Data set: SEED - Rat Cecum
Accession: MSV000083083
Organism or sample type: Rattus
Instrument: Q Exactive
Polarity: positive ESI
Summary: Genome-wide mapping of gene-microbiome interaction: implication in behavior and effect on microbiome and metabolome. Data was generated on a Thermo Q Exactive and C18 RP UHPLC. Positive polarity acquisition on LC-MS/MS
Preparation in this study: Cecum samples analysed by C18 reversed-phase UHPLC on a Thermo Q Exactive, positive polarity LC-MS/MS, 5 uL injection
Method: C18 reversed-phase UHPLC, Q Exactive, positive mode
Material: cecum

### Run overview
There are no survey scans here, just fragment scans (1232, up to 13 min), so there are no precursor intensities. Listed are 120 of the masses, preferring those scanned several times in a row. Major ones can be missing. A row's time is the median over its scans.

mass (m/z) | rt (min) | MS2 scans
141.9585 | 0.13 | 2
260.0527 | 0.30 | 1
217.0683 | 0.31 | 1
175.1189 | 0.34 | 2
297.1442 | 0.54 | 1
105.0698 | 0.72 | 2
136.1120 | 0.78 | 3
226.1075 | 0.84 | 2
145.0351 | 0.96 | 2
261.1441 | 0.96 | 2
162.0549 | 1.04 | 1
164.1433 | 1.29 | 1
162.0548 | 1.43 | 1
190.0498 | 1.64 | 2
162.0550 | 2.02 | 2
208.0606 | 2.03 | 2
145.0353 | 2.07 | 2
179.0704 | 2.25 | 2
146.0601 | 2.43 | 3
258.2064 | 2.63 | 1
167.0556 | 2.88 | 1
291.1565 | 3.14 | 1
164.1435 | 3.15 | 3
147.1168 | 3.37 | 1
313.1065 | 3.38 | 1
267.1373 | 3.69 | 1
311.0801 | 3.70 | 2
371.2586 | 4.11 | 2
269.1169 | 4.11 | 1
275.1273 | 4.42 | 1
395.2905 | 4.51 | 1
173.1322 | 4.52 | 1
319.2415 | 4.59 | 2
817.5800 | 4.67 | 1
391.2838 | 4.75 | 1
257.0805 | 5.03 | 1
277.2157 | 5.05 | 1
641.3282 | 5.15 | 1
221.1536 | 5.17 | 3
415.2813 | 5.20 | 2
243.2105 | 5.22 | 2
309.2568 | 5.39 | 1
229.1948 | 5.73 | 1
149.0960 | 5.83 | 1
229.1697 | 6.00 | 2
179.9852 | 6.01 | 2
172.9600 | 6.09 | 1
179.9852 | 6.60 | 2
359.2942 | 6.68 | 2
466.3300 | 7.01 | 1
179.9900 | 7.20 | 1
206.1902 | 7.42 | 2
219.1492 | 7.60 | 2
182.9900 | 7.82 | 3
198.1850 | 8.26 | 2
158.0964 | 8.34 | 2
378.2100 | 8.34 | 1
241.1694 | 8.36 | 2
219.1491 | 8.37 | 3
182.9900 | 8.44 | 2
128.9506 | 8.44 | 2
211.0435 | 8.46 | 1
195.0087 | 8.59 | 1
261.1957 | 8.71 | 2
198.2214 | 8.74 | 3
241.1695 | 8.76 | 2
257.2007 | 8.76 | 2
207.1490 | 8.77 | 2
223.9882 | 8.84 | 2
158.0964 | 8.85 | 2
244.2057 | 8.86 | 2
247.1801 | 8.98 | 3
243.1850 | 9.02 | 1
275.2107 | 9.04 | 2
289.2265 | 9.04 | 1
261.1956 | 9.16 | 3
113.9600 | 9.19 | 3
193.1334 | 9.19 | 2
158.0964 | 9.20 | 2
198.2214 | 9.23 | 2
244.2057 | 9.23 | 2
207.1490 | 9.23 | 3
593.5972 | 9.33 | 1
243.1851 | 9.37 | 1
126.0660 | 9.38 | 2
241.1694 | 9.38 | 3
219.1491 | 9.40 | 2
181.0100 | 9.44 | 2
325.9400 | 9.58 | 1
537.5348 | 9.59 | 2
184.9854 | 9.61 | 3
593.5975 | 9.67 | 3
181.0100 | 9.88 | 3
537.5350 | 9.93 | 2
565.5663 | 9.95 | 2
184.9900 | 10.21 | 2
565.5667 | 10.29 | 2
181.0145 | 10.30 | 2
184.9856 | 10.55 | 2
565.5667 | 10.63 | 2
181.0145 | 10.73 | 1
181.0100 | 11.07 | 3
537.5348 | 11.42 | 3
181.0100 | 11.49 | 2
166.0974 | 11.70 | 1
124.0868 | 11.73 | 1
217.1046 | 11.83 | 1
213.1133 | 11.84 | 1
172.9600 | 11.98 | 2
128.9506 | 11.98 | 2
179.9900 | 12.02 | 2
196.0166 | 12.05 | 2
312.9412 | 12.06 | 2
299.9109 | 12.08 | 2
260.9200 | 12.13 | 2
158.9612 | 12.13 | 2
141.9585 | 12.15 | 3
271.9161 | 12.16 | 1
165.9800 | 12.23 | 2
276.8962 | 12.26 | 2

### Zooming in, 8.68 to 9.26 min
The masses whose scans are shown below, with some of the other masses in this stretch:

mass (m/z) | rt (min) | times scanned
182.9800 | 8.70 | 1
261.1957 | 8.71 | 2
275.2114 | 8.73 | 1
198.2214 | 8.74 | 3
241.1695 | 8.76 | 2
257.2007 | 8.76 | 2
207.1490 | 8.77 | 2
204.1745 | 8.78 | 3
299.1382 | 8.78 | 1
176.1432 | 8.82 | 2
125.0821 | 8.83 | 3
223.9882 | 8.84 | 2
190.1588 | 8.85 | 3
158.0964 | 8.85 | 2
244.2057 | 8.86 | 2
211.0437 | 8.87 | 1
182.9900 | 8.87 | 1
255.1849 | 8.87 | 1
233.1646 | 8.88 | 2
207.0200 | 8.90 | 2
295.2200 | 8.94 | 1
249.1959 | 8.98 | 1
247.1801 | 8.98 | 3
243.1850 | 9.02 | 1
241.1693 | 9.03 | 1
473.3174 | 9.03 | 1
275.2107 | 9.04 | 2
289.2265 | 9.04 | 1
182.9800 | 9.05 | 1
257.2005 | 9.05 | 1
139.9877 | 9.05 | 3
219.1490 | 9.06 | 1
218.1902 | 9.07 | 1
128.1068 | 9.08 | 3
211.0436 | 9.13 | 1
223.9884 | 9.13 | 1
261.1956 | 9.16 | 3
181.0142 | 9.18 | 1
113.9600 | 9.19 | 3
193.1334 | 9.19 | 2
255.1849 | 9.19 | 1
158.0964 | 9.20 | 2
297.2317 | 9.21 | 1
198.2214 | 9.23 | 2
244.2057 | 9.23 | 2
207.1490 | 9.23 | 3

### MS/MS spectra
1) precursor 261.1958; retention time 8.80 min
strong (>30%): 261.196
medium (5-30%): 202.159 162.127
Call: Ion C16H25N2O+, likely [M+H]+ of C16H24N2O; structure open.
Assigned peaks: 162.127 C11H16N+ (C5H9NO lost); 202.159 C14H20N+ (C2H5NO lost); 261.196 precursor

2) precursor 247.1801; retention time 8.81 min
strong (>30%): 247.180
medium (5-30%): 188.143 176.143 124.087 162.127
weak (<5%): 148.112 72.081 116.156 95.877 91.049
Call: Composition C15H23N2O+; not identified further.
Assigned peaks: 72.081 C4H10N+ (C11H13NO lost); 148.112 C10H14N+ (C5H9NO lost); 162.127 C11H16N+ (C4H7NO lost); 176.143 C12H18N+ (C3H5NO lost); 188.143 C13H18N+ (C2H5NO lost); 247.180 precursor
Structure candidates for C15H22N2O [M+H]+, most likely first: Sophocarpine, O=C1C=CCC2C3CCCN4CCCC(CN12)C34 18%; CC(=O)NCCCCNCC=Cc1ccccc1 8%; other 74%

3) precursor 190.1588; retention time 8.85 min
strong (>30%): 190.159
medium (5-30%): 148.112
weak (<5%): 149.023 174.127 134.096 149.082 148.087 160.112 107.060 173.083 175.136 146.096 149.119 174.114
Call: Composition C13H20N+; not identified further.
Assigned peaks: 134.096 C9H12N+ (C4H8 lost); 146.096 C10H12N+ (C3H8 lost); 148.112 C10H14N+ (C3H6 lost); 160.112 C11H14N+ (C2H6 lost); 174.127 C12H16N+ (CH4 lost); 190.159 precursor

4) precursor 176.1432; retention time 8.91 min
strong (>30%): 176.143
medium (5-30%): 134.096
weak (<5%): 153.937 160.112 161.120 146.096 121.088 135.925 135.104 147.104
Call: Composition C12H18N+; not identified further.
Assigned peaks: 134.096 C9H12N+ (C3H6 lost); 146.096 C10H12N+ (C2H6 lost); 160.112 C11H14N+ (CH4 lost); 161.120 C11H15N+•; 176.143 precursor

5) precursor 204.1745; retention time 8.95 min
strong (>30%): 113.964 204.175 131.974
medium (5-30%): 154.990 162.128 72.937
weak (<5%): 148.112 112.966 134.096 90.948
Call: Tentative composition C14H22N+. May be an in-source fragment. Much of the strong signal is not assigned to this ion.

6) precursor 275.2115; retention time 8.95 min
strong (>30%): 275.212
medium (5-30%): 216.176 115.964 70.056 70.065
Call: Tentative composition C17H27N2O+. A better scan would help confirm this.

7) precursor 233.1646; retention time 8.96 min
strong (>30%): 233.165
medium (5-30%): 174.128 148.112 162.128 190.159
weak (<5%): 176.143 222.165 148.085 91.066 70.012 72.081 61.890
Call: Ion C14H21N2O+, likely [M+H]+ of C14H20N2O; structure open.
Assigned peaks: 72.081 C4H10N+ (C10H11NO lost); 148.112 C10H14N+ (C4H7NO lost); 162.128 C11H16N+ (C3H5NO lost); 174.128 C12H16N+ (C2H5NO lost); 176.143 C12H18N+ (C2H3NO lost); 190.159 C13H20N+ (HNCO lost); 233.165 precursor

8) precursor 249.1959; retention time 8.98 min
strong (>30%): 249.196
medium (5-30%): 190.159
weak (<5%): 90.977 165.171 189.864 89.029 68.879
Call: Ion C15H25N2O+, likely [M+H]+ of C15H24N2O; structure open.

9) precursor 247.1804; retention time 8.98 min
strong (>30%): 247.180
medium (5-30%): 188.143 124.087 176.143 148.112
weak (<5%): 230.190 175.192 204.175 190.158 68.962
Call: Composition C15H23N2O+; not identified further. A better scan would help confirm this.
Assigned peaks: 148.112 C10H14N+ (C5H9NO lost); 176.143 C12H18N+ (C3H5NO lost); 188.143 C13H18N+ (C2H5NO lost); 190.158 C13H20N+ (C2H3NO lost); 204.175 C14H22N+ (HNCO lost); 247.180 precursor

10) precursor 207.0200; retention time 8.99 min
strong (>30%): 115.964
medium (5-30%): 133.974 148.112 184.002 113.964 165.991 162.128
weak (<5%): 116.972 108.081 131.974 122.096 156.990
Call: Likely inorganic or metal-containing ion. A better scan would help confirm this.

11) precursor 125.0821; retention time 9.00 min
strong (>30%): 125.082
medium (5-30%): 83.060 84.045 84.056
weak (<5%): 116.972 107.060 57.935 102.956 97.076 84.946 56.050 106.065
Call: Tentative composition C5H9N4+.

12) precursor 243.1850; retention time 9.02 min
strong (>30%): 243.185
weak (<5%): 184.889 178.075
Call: Tentative composition C16H23N2+. This ion alone may not settle the call.

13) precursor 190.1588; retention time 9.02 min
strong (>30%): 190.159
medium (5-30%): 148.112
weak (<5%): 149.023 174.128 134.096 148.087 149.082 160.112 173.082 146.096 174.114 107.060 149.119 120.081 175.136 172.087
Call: Composition C13H20N+; not identified further.
Assigned peaks: 120.081 C8H10N+ (C5H10 lost); 134.096 C9H12N+ (C4H8 lost); 146.096 C10H12N+ (C3H8 lost); 148.112 C10H14N+ (C3H6 lost); 160.112 C11H14N+ (C2H6 lost); 174.128 C12H16N+ (CH4 lost); 190.159 precursor

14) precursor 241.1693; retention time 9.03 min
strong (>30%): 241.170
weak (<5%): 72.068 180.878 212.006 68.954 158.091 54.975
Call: Tentative composition C16H21N2+. A better scan would help confirm this.

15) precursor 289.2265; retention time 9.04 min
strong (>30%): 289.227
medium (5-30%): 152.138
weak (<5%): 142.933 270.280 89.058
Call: Tentative composition C18H29N2O+. A better scan would help confirm this.

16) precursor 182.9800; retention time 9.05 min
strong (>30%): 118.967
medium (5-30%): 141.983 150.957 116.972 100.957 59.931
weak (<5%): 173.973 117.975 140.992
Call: Likely inorganic or metal-containing ion.

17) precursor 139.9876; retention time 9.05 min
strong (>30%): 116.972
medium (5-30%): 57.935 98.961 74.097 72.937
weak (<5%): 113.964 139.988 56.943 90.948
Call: Reads as nickel adduct ion (NiC4H6N2+).

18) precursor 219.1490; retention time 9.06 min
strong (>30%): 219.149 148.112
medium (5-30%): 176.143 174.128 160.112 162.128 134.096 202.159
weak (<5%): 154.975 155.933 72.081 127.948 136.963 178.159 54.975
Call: Ion C13H19N2O+, likely [M+H]+ of C13H18N2O; structure open.
Assigned peaks: 72.081 C4H10N+ (C9H9NO lost); 134.096 C9H12N+ (C4H7NO lost); 148.112 C10H14N+ (C3H5NO lost); 160.112 C11H14N+ (C2H5NO lost); 162.128 C11H16N+ (C2H3NO lost); 174.128 C12H16N+ (CH3NO lost); 176.143 C12H18N+ (HNCO lost); 219.149 precursor

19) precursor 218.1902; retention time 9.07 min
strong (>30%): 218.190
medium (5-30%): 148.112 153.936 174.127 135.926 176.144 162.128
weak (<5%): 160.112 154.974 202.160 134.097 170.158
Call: Tentative composition C15H24N+.
Assigned peaks: 134.097 C9H12N+ (C6H12 lost); 148.112 C10H14N+ (C5H10 lost); 160.112 C11H14N+ (C4H10 lost); 162.128 C11H16N+ (C4H8 lost); 174.127 C12H16N+ (C3H8 lost); 176.144 C12H18N+ (C3H6 lost); 218.190 precursor
Structure candidates for C15H23N [M+H]+, most likely first: 3,5,5,8,8-pentamethyl-6,7-dihydronaphthalen-2-amine, Cc1cc2c(cc1N)C(C)(C)CCC2(C)C 21%; Myrmicarin 217, CCCc1c(CC)c2n3c1CCC3CCC2 15%; other 64%

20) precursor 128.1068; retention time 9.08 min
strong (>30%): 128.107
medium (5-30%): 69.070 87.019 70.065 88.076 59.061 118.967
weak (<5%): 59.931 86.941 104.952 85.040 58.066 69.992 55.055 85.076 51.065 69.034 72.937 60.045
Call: Composition C7H14NO+; not identified further.
Assigned peaks: 55.055 C4H7+ (C3H7NO lost); 58.066 C3H8N+ (C4H6O lost); 60.045 C2H6NO+ (C5H8 lost); 69.034 C4H5O+ (C3H9N lost); 69.070 C5H9+ (C2H5NO lost); 70.065 C4H8N+ (C3H6O lost); 88.076 C4H10NO+ (C3H4 lost); 128.107 precursor
Structure candidates for C7H13NO [M+H]+, most likely first: 1-acetylpiperidine, CC(=O)N1CCCCC1 13%; other 87%

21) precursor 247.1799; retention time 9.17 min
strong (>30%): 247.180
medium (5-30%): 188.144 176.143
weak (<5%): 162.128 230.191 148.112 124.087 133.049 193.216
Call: Composition C15H23N2O+; not identified further.
Assigned peaks: 148.112 C10H14N+ (C5H9NO lost); 162.128 C11H16N+ (C4H7NO lost); 176.143 C12H18N+ (C3H5NO lost); 188.144 C13H18N+ (C2H5NO lost); 247.180 precursor
Structure candidates for C15H22N2O [M+H]+, most likely first: Sophocarpine, O=C1C=CCC2C3CCCN4CCCC(CN12)C34 18%; CC(=O)NCCCCNCC=Cc1ccccc1 8%; other 74%

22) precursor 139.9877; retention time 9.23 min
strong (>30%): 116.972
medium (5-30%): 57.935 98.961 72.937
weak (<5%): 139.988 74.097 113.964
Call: Reads as nickel adduct ion (NiC4H6N2+).

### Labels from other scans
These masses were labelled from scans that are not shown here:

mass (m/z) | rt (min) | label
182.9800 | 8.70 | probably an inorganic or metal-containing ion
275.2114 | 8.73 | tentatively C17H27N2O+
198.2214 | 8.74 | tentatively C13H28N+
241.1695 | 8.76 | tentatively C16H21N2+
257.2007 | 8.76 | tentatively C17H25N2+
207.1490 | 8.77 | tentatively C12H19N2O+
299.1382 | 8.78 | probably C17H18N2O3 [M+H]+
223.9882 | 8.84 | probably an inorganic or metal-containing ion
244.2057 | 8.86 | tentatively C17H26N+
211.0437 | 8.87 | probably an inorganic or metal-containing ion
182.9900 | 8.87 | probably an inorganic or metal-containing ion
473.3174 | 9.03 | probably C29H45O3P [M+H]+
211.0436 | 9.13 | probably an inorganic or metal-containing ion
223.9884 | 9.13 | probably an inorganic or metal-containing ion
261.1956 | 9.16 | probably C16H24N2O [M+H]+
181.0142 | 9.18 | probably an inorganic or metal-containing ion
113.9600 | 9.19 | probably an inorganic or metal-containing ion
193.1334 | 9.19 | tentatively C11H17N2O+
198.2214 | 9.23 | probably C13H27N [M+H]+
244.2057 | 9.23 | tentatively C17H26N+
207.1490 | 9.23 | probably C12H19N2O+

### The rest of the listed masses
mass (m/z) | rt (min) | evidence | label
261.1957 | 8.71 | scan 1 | probably C16H24N2O [M+H]+
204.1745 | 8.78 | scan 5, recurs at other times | tentatively C14H22N+ (the spectrum may be mixed) (perhaps background, or a peak's tail)
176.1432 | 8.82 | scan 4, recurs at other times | C12H18N+ (perhaps background, or a peak's tail)
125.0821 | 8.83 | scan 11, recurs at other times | tentatively C5H9N4+ (perhaps background, or a peak's tail)
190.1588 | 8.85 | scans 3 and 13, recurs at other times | C13H20N+ (perhaps background, or a peak's tail)
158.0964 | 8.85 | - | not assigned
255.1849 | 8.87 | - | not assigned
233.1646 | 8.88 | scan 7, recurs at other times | probably C14H20N2O [M+H]+ (perhaps background, or a peak's tail)
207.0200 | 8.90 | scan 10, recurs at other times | probably an inorganic or metal-containing ion (perhaps background, or a peak's tail)
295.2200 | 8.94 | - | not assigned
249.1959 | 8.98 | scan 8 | probably C15H24N2O [M+H]+
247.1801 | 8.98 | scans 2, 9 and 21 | C15H23N2O+
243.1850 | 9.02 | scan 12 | tentatively C16H23N2+
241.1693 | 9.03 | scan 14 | tentatively C16H21N2+
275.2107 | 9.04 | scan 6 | tentatively C17H27N2O+
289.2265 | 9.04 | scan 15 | tentatively C18H29N2O+
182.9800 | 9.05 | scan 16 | probably an inorganic or metal-containing ion
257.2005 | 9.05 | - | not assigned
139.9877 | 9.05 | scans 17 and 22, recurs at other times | probably a nickel adduct ion (perhaps background, or a peak's tail)
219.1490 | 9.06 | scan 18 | probably C13H18N2O [M+H]+
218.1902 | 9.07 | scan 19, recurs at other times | tentatively C15H24N+ (perhaps background, or a peak's tail)
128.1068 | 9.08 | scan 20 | C7H14NO+
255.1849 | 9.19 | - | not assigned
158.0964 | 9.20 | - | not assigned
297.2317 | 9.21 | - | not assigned